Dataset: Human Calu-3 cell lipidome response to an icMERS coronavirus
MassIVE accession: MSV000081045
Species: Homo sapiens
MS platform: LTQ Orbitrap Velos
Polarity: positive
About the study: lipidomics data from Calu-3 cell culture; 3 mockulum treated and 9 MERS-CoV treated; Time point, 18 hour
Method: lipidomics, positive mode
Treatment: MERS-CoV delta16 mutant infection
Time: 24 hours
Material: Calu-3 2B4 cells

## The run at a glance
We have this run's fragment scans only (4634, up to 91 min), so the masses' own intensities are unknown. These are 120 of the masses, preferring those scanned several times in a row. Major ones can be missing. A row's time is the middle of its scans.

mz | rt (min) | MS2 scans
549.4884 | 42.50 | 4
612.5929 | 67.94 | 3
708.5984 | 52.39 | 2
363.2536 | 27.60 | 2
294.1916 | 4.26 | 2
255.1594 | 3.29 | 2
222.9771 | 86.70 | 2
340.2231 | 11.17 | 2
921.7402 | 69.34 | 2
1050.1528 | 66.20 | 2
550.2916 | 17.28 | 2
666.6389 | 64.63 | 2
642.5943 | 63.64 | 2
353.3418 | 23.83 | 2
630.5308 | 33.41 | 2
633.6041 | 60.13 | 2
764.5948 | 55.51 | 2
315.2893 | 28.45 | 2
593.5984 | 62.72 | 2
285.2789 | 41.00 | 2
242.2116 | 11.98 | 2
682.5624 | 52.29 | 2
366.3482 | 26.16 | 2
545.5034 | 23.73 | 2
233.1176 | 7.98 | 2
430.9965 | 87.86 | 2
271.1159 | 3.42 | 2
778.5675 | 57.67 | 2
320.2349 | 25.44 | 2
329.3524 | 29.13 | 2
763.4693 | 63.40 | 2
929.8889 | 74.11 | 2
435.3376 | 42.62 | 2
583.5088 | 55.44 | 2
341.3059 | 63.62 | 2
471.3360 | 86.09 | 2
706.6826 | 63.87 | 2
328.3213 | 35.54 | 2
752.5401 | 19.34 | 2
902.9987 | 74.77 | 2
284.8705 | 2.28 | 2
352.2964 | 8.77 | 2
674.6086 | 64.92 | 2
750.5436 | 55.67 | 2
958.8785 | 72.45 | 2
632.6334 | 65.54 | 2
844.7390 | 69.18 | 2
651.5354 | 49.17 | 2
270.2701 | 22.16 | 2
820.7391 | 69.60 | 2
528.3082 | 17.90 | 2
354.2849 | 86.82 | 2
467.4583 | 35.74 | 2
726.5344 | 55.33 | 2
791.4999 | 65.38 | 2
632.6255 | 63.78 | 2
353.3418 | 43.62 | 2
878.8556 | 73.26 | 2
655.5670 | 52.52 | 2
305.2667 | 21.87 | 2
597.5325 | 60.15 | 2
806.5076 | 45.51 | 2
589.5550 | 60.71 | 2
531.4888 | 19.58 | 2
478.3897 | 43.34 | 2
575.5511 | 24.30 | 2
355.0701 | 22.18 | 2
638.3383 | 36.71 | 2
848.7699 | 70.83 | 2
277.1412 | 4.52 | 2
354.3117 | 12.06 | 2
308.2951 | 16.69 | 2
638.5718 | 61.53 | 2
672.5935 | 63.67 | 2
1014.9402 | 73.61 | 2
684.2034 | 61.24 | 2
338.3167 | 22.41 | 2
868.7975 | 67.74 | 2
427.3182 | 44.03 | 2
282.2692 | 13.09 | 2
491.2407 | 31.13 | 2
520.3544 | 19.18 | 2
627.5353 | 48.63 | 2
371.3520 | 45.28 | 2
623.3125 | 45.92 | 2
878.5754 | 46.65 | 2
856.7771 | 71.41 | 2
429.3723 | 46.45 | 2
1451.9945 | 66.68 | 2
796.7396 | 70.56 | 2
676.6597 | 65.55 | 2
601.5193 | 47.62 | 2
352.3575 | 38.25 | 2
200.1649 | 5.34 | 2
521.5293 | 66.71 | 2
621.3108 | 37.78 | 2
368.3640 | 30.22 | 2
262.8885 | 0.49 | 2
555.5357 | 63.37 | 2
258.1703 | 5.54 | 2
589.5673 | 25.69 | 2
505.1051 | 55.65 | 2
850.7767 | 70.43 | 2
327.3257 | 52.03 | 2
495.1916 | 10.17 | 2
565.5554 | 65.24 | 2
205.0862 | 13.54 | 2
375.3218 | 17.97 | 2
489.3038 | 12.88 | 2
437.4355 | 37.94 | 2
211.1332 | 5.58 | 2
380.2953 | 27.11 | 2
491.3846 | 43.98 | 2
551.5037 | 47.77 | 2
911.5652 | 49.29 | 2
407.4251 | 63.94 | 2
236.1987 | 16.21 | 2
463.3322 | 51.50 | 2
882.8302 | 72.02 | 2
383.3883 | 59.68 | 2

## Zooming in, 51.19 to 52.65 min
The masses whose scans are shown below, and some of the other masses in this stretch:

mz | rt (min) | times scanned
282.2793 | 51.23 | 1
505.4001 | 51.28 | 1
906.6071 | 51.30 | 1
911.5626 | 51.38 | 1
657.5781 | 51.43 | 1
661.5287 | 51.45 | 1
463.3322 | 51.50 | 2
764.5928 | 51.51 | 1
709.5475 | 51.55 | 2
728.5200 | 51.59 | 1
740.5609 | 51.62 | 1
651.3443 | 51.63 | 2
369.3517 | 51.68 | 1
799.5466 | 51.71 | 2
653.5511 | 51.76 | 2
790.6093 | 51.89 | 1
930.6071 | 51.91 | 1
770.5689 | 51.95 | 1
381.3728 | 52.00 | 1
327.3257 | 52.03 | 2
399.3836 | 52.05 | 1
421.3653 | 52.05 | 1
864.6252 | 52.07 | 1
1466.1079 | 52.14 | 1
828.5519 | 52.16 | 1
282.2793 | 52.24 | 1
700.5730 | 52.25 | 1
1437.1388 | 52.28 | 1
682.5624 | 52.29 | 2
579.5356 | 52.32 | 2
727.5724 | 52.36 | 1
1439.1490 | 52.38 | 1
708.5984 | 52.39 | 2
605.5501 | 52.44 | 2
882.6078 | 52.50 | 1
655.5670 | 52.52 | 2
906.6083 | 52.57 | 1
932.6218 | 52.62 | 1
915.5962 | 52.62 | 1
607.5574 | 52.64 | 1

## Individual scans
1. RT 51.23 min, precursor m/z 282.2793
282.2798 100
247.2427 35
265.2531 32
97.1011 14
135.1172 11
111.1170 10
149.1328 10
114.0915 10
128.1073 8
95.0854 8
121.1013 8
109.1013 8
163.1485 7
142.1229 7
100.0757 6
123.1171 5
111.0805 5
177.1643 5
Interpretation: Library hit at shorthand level: FA 18:1 amide | C18H35NO | [M+H]+.
Assigned peaks: 282.2798 C18H36NO+ precursor | 265.2531 C18H33O+ loss of NH3 | 247.2427 C18H31+ loss of H2O + NH3 | 149.1328 C11H17+ | 142.1229 C8H16NO+ | 135.1172 C10H15+ | 128.1073 C7H14NO+ | 123.1171 C9H15+ | 121.1013 C9H13+ | 114.0915 C6H12NO+ | 111.1170 C8H15+ | 111.0805 C7H11O+ | 109.1013 C8H13+ | 100.0757 C5H10NO+ | 97.1011 C7H13+ | 95.0854 C7H11+

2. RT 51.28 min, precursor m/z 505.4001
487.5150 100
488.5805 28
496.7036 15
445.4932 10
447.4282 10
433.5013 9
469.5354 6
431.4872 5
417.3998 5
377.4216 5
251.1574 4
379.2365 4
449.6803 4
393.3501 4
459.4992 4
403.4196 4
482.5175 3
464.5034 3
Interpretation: The ion is C30H53N2O4+. This scan alone may not settle the call.

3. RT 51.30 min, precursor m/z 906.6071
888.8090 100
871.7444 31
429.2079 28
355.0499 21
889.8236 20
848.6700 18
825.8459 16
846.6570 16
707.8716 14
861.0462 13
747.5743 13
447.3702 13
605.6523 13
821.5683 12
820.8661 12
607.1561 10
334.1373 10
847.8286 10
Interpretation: Best ion formula, uncertain: C47H89NO13P+. Some main peaks are unassigned, so the spectrum may be mixed.

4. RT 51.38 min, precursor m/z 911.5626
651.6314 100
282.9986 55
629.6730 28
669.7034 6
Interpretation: Likely the lipid PI 38:3 (C47H85O13P, [M+Na]+). This scan alone may not settle the call. (p = 0.86).
Assigned peaks: 651.6314 C42H83O4+ | 282.9986 C9H9NaO7P+

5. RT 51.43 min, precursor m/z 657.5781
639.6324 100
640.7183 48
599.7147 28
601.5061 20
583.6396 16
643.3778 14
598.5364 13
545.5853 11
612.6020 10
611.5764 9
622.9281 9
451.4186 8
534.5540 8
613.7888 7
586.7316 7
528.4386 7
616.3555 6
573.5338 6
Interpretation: Reads as inorganic or metal-containing ion. (p = 0.65)

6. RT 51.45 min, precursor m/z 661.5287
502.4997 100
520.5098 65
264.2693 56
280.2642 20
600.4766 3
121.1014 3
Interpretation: Likely the lipid PE-Cer 34:1;O2 (C36H73N2O6P, [M+H]+). (p = 0.83).
Assigned peaks: 520.5098 C34H66NO2+ | 502.4997 C34H64NO+ | 280.2642 C18H34NO+ | 264.2693 C18H34N+

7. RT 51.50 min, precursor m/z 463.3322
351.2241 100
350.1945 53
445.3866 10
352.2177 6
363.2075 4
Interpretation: The ion is C30H43N2O2+. This scan alone may not settle the call.

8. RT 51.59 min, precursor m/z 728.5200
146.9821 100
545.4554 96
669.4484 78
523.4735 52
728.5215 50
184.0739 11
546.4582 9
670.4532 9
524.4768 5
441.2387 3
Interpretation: C38H76NNaO8P+; most likely C38H76NO8P as [M+Na]+. No structure assigned. (p = 0.90).
Assigned peaks: 728.5215 C38H76NNaO8P+ precursor | 669.4484 C35H67NaO8P+ loss of C3H9N | 523.4735 C33H63O4+ | 146.9821 C2H5NaO4P+

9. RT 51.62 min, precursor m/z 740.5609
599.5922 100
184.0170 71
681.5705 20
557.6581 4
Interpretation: Best ion formula, uncertain: C42H79NO7P+. This scan alone may not settle the call.

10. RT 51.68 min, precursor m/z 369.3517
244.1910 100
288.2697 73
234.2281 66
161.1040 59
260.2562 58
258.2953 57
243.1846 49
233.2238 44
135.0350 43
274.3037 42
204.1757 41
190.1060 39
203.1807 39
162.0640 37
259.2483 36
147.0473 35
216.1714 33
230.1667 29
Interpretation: The ion is C27H45+. This scan alone may not settle the call.

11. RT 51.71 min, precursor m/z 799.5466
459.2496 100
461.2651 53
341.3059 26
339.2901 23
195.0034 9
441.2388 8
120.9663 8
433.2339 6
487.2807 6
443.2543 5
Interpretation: Best ion formula, uncertain: C42H81NaO10P+.
Assigned peaks: 443.2543 C21H41NaO6P+ | 441.2388 C21H39NaO6P+ | 341.3059 C21H41O3+ | 339.2901 C21H39O3+ | 195.0034 C3H9NaO6P+

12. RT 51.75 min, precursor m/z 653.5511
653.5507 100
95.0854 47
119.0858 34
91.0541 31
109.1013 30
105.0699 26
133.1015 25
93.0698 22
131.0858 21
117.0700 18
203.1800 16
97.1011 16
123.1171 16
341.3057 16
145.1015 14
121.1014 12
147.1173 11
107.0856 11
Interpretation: The ion is C43H73O4+. (p = 0.98).
Assigned peaks: 653.5507 C43H73O4+ precursor | 341.3057 C21H41O3+ | 203.1800 C15H23+ | 147.1173 C11H15+ | 145.1015 C11H13+ | 133.1015 C10H13+ | 131.0858 C10H11+ | 123.1171 C9H15+ | 121.1014 C9H13+ | 119.0858 C9H11+ | 117.0700 C9H9+ | 109.1013 C8H13+ | 107.0856 C8H11+ | 105.0699 C8H9+ | 97.1011 C7H13+ | 95.0854 C7H11+ | 93.0698 C7H9+ | 91.0541 C7H7+

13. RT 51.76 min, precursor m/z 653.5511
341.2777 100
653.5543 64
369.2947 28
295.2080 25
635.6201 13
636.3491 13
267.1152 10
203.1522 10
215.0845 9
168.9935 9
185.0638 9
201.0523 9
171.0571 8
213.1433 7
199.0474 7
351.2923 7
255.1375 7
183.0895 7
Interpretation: The ion is C43H73O4+. This scan alone may not settle the call. Some main peaks are unassigned, so the spectrum may be mixed.

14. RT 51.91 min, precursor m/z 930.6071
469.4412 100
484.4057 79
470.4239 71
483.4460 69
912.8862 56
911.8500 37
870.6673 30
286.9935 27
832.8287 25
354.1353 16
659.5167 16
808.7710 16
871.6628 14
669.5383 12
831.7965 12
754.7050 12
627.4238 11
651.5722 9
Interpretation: Best ion formula, uncertain: C49H89NO13P+. (p = 0.65).
Assigned peaks: 669.5383 C43H74O3P+ | 659.5167 C41H72O4P+ | 627.4238 C31H64O10P+ | 483.4460 C33H57NO+• | 469.4412 C33H57O+ | 354.1353 C20H20NO5+

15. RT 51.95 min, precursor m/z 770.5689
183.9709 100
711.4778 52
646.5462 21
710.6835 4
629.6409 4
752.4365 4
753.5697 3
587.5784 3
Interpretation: Best ion formula, uncertain: C43H81NO8P+. Some main peaks are unassigned, so the spectrum may be mixed.

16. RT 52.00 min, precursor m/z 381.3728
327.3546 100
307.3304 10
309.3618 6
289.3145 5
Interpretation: The ion is C25H49O2+. This scan alone may not settle the call. Some main peaks are unassigned, so the spectrum may be mixed.

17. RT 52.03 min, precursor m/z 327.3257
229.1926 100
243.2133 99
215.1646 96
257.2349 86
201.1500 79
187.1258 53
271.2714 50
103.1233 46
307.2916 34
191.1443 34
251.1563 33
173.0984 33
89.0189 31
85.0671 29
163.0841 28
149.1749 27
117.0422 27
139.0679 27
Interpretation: The ion is C21H43O2+. This scan alone may not settle the call. Some main peaks are unassigned, so the spectrum may be mixed.

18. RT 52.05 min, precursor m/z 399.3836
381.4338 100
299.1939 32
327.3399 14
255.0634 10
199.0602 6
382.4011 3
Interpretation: Best ion formula, uncertain: C25H51O3+. This scan alone may not settle the call. Some main peaks are unassigned, so the spectrum may be mixed.

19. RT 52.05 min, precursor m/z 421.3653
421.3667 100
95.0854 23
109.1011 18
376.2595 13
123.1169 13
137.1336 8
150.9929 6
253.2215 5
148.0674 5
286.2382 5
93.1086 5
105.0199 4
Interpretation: Best ion formula, uncertain: C25H50NaO3+. Another ion of the same compound would help confirm this. (p = 0.63).
Assigned peaks: 421.3667 C25H50NaO3+ precursor | 137.1336 C10H17+ | 123.1169 C9H15+ | 109.1011 C8H13+ | 95.0854 C7H11+

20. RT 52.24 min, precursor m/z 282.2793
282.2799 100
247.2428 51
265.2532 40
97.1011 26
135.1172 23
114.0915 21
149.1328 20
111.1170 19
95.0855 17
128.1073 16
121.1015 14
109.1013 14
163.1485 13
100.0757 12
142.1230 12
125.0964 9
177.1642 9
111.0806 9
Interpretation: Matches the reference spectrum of FA 18:1 amide: C18H35NO, ion [M+H]+.
Assigned peaks: 282.2799 C18H36NO+ precursor | 265.2532 C18H33O+ loss of NH3 | 247.2428 C18H31+ loss of H2O + NH3 | 149.1328 C11H17+ | 142.1230 C8H16NO+ | 135.1172 C10H15+ | 128.1073 C7H14NO+ | 125.0964 C8H13O+ | 121.1015 C9H13+ | 114.0915 C6H12NO+ | 111.1170 C8H15+ | 111.0806 C7H11O+ | 109.1013 C8H13+ | 100.0757 C5H10NO+ | 97.1011 C7H13+ | 95.0855 C7H11+

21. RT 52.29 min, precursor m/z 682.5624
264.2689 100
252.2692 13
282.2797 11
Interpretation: Likely the lipid HexCer 34:1;O2 (C40H77NO8, [M+H-H2O]+). (p = 0.81).
Assigned peaks: 282.2797 C18H36NO+ | 264.2689 C18H34N+ | 252.2692 C17H34N+

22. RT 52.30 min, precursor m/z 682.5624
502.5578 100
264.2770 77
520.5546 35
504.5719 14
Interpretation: Best ion formula, uncertain: C40H76NO7+.

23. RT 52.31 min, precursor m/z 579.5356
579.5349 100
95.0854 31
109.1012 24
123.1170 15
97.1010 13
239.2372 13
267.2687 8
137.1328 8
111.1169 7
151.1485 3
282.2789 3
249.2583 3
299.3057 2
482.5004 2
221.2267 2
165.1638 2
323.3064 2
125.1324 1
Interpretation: Best ion formula, uncertain: C37H71O4+.
Assigned peaks: 579.5349 C37H71O4+ precursor | 267.2687 C18H35O+ | 249.2583 C18H33+ | 239.2372 C16H31O+ | 221.2267 C16H29+ | 165.1638 C12H21+ | 151.1485 C11H19+ | 137.1328 C10H17+ | 125.1324 C9H17+ | 123.1170 C9H15+ | 111.1169 C8H15+ | 109.1012 C8H13+ | 97.1010 C7H13+ | 95.0854 C7H11+

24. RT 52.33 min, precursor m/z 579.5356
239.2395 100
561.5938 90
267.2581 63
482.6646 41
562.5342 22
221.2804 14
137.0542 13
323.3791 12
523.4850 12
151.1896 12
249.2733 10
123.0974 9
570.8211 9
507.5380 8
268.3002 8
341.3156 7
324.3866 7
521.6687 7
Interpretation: The ion is C37H71O4+. This scan alone may not settle the call.

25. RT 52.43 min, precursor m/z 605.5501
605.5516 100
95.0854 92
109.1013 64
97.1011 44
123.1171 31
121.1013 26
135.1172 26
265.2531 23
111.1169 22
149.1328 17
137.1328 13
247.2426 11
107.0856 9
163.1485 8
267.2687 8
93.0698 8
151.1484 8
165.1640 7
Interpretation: C39H73O4+; most likely C39H74O5 as [M+H-H2O]+. No structure assigned. (p = 0.95).
Assigned peaks: 605.5516 C39H73O4+ precursor | 267.2687 C18H35O+ | 265.2531 C18H33O+ | 247.2426 C18H31+ | 165.1640 C12H21+ | 163.1485 C12H19+ | 151.1484 C11H19+ | 149.1328 C11H17+ | 137.1328 C10H17+ | 135.1172 C10H15+ | 123.1171 C9H15+ | 121.1013 C9H13+ | 111.1169 C8H15+ | 109.1013 C8H13+ | 107.0856 C8H11+ | 97.1011 C7H13+ | 95.0854 C7H11+ | 93.0698 C7H9+

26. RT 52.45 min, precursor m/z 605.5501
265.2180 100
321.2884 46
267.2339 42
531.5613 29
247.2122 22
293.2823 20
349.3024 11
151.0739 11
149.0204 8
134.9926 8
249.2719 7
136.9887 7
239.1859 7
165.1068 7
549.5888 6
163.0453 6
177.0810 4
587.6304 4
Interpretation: The ion is C39H73O4+. This scan alone may not settle the call.

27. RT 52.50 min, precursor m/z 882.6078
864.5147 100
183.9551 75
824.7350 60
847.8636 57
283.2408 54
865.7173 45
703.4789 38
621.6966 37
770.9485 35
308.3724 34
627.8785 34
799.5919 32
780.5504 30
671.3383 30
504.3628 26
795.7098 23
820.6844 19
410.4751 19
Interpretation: Best ion formula, uncertain: C45H89NO13P+. Another ion of the same compound would help confirm this. Some main peaks are unassigned, so the spectrum may be mixed.

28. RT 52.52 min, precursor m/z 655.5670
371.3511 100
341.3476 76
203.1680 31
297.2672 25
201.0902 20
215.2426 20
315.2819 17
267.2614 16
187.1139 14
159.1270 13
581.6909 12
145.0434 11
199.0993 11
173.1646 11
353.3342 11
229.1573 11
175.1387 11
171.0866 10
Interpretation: Best ion formula, uncertain: C43H75O4+. This scan alone may not settle the call.

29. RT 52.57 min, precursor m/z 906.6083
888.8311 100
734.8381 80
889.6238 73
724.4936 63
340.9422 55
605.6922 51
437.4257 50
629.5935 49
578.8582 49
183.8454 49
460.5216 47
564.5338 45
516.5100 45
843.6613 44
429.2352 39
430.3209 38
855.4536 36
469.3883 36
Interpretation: Best ion formula, uncertain: C47H89NO13P+. This scan alone may not settle the call.

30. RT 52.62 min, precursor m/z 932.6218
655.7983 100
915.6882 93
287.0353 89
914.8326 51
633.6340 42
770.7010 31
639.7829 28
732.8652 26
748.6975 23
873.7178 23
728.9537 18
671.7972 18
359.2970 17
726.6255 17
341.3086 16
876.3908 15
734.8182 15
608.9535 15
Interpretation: Best ion formula, uncertain: C49H91NO13P+. Some main peaks are unassigned, so the spectrum may be mixed.

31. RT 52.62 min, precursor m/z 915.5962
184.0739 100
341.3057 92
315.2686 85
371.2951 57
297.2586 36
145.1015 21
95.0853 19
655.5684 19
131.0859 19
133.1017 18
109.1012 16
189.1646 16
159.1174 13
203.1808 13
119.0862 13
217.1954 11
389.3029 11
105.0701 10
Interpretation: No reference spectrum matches. Formula: undetermined. Low-mass fragments fit 159.1174 C12H15+, 145.1015 C11H13+, 133.1017 C10H13+, 131.0859 C10H11+, 119.0862 C9H11+, 109.1012 C8H13+, 105.0701 C8H9+, 95.0853 C7H11+.

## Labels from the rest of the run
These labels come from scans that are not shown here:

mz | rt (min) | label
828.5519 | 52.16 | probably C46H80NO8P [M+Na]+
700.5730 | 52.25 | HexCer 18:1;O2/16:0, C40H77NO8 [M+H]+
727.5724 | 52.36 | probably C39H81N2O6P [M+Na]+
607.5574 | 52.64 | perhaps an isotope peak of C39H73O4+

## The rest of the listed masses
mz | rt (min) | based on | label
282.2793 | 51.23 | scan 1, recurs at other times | putatively FA 18:1 amide, C18H35NO [M+H]+, usually a lab contaminant (perhaps background, or a peak's tail)
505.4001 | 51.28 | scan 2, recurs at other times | probably C30H53N2O4+ (perhaps background, or a peak's tail)
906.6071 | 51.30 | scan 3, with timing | probably [M+NH4]+ of the molecule that gives 911.5626 (likely PI 38:3)
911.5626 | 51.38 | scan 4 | likely PI 38:3, C47H85O13P [M+Na]+
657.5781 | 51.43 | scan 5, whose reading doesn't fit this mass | unlabelled
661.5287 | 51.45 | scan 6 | likely PE-Cer 34:1;O2, C36H73N2O6P [M+H]+
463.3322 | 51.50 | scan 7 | probably C30H43N2O2+
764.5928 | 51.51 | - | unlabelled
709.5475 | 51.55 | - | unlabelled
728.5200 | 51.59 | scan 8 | probably C38H76NO8P [M+Na]+
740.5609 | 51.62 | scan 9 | tentatively C42H79NO7P+
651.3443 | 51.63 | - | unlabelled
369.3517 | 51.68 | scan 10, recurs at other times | probably C27H45+ (perhaps background, or a peak's tail)
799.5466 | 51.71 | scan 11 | tentatively C42H81NaO10P+
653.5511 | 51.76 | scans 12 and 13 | C43H73O4+
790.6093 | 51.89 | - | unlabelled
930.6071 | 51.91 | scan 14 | tentatively C49H89NO13P+
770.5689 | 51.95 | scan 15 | tentatively C43H81NO8P+ (the spectrum may be mixed)
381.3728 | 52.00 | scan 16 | probably C25H49O2+ (the spectrum may be mixed)
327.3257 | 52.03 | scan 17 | probably C21H43O2+ (the spectrum may be mixed)
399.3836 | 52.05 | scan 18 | tentatively C25H51O3+ (the spectrum may be mixed)
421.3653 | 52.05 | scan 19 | tentatively C25H50NaO3+
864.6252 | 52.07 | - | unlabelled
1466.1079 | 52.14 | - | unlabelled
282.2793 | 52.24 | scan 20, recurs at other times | putatively FA 18:1 amide, C18H35NO [M+H]+, usually a lab contaminant (perhaps background, or a peak's tail)
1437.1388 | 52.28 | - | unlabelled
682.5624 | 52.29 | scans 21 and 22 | likely HexCer 34:1;O2, C40H77NO8 [M+H-H2O]+
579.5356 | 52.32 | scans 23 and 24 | tentatively C37H71O4+
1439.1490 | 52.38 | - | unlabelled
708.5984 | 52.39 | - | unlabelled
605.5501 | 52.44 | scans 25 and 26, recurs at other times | probably C39H74O5 [M+H-H2O]+ (perhaps background, or a peak's tail)
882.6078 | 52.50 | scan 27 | tentatively C45H89NO13P+ (the spectrum may be mixed)
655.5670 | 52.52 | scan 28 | tentatively C43H75O4+
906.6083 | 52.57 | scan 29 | tentatively C47H89NO13P+
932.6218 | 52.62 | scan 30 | tentatively C49H91NO13P+ (the spectrum may be mixed)
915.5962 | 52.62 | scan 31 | unlabelled

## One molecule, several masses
- At 51.38 min, 2 masses probably come from one molecule, likely PI 38:3 (C47H85O13P): 911.5626 [M+Na]+ and 906.6071 [M+NH4]+.